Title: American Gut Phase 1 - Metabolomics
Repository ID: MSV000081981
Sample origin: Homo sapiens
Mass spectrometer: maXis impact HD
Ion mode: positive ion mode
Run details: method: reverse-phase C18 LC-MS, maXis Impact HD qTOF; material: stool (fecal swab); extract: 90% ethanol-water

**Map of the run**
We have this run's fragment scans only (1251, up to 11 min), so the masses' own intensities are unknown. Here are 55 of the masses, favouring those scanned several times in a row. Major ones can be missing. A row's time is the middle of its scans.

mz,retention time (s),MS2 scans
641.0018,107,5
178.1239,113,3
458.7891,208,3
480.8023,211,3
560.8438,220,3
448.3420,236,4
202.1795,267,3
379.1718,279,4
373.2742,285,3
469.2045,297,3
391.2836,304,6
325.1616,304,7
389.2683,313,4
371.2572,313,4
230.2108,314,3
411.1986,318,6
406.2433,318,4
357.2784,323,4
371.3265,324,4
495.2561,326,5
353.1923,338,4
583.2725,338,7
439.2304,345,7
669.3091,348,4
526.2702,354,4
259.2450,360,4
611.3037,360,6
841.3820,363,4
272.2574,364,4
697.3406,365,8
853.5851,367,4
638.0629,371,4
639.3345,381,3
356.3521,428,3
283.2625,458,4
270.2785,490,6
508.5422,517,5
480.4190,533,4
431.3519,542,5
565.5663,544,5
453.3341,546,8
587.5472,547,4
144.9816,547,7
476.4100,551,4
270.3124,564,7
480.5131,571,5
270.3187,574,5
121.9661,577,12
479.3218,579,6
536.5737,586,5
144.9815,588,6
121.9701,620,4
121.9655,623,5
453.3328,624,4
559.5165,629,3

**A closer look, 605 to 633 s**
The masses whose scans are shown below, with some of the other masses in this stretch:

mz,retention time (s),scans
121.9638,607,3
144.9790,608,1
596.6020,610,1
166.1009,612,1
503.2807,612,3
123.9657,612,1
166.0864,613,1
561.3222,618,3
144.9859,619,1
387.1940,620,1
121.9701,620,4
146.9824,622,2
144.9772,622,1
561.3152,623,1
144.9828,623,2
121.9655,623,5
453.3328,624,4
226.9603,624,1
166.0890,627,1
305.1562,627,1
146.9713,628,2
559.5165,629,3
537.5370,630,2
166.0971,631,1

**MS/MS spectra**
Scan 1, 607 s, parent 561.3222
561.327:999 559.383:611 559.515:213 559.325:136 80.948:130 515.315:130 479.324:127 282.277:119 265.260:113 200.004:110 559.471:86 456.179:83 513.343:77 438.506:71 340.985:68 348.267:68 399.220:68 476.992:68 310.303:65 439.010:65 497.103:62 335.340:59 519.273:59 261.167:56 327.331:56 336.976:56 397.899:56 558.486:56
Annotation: Losses from the precursor: CH2O2 to 515.315. Formula: undetermined. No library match.

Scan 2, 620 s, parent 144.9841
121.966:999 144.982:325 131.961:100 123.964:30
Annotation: Tentative composition C5H2N2NaS+. This scan alone may not settle the call. Much of the strong signal is not assigned to this ion.

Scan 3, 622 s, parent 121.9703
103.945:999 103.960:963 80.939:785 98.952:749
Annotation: Reads as inorganic or metal-containing ion.

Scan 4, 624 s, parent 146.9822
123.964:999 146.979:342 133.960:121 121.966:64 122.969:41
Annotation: Reads as inorganic or metal-containing ion.

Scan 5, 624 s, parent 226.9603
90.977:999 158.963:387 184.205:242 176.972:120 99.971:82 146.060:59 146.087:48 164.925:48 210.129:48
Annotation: Reads as inorganic or metal-containing ion. This scan alone may not settle the call.

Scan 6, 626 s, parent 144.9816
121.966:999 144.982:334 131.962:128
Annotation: Reads as inorganic or metal-containing ion.

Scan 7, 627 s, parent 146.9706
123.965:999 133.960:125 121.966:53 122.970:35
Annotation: Reads as inorganic or metal-containing ion.

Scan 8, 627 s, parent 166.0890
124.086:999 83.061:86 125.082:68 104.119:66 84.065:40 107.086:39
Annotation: Formula: undetermined. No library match.

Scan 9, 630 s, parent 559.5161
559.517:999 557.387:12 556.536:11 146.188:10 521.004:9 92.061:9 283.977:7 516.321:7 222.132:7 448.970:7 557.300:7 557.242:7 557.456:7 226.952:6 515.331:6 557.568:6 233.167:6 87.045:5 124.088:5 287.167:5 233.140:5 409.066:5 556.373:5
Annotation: Tentative composition C34H68N2NaO2+. Another ion of the same compound would help confirm this.

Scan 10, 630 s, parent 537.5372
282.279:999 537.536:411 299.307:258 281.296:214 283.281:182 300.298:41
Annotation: Likely formula C34H68N2O2 ([M+H]+, ion C34H69N2O2+). This scan alone may not settle the call.
Structure candidates for C34H68N2O2 [M+H]+, most likely first:
- N-[2-(hexadecanoylamino)ethyl]hexadecanamide, CCCCCCCCCCCCCCCC(=O)NCCNC(=O)CCCCCCCCCCCCCCC: 24%
- 2-hexyl-N-[2-(2-hexyldecanoylamino)ethyl]decanamide, CCCCCCCCC(CCCCCC)C(=O)NCCNC(=O)C(CCCCCC)CCCCCCCC: 4%
- other: 72%
Assigned peaks:
- 537.536: C34H69N2O2+ (precursor)
- 282.279: C18H36NO+
- 281.296: C18H37N2+

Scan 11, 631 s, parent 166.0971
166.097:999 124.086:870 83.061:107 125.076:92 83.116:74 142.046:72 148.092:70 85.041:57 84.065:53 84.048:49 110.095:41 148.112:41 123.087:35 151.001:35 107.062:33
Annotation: Tentative composition C8H12N3O+.
Structure candidates for C8H11N3O [M+H]+, most likely first:
- CC(=O)Nc1nc(N)ccc1C (in silico): 4%
- CC(=O)Nc1cc(C)cc(N)n1 (in silico): 3%
- CC(=O)Nc1ccc(C)c(N)n1 (in silico): 3%
- other: 90%
Assigned peaks:
- 166.097: C8H12N3O+ (precursor)
- 124.086: C6H10N3+

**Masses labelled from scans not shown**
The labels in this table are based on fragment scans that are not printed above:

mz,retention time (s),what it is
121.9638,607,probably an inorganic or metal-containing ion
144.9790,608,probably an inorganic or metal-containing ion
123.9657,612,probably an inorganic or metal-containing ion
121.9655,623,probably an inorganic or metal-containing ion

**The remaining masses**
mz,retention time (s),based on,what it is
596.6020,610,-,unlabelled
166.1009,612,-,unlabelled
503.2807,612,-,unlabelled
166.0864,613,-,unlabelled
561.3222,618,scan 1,unlabelled
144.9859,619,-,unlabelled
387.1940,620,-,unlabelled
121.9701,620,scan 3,probably an inorganic or metal-containing ion
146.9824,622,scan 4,probably an inorganic or metal-containing ion
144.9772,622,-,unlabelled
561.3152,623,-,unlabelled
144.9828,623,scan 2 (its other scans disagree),tentatively C5H2N2NaS+ (the spectrum may be mixed)
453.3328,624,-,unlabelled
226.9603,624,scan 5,probably an inorganic or metal-containing ion
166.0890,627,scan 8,unlabelled
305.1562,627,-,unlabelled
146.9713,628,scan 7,probably an inorganic or metal-containing ion
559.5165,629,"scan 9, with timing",probably [M+Na]+ of the molecule that gives 537.5370 (C34H68N2O2)
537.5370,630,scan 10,probably C34H68N2O2 [M+H]+
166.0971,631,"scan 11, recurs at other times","tentatively C8H12N3O+ (perhaps background, or a peak's tail)"

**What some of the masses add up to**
- At 630 s, 2 masses probably come from one molecule, C34H68N2O2: 537.5370 [M+H]+ and 559.5165 [M+Na]+.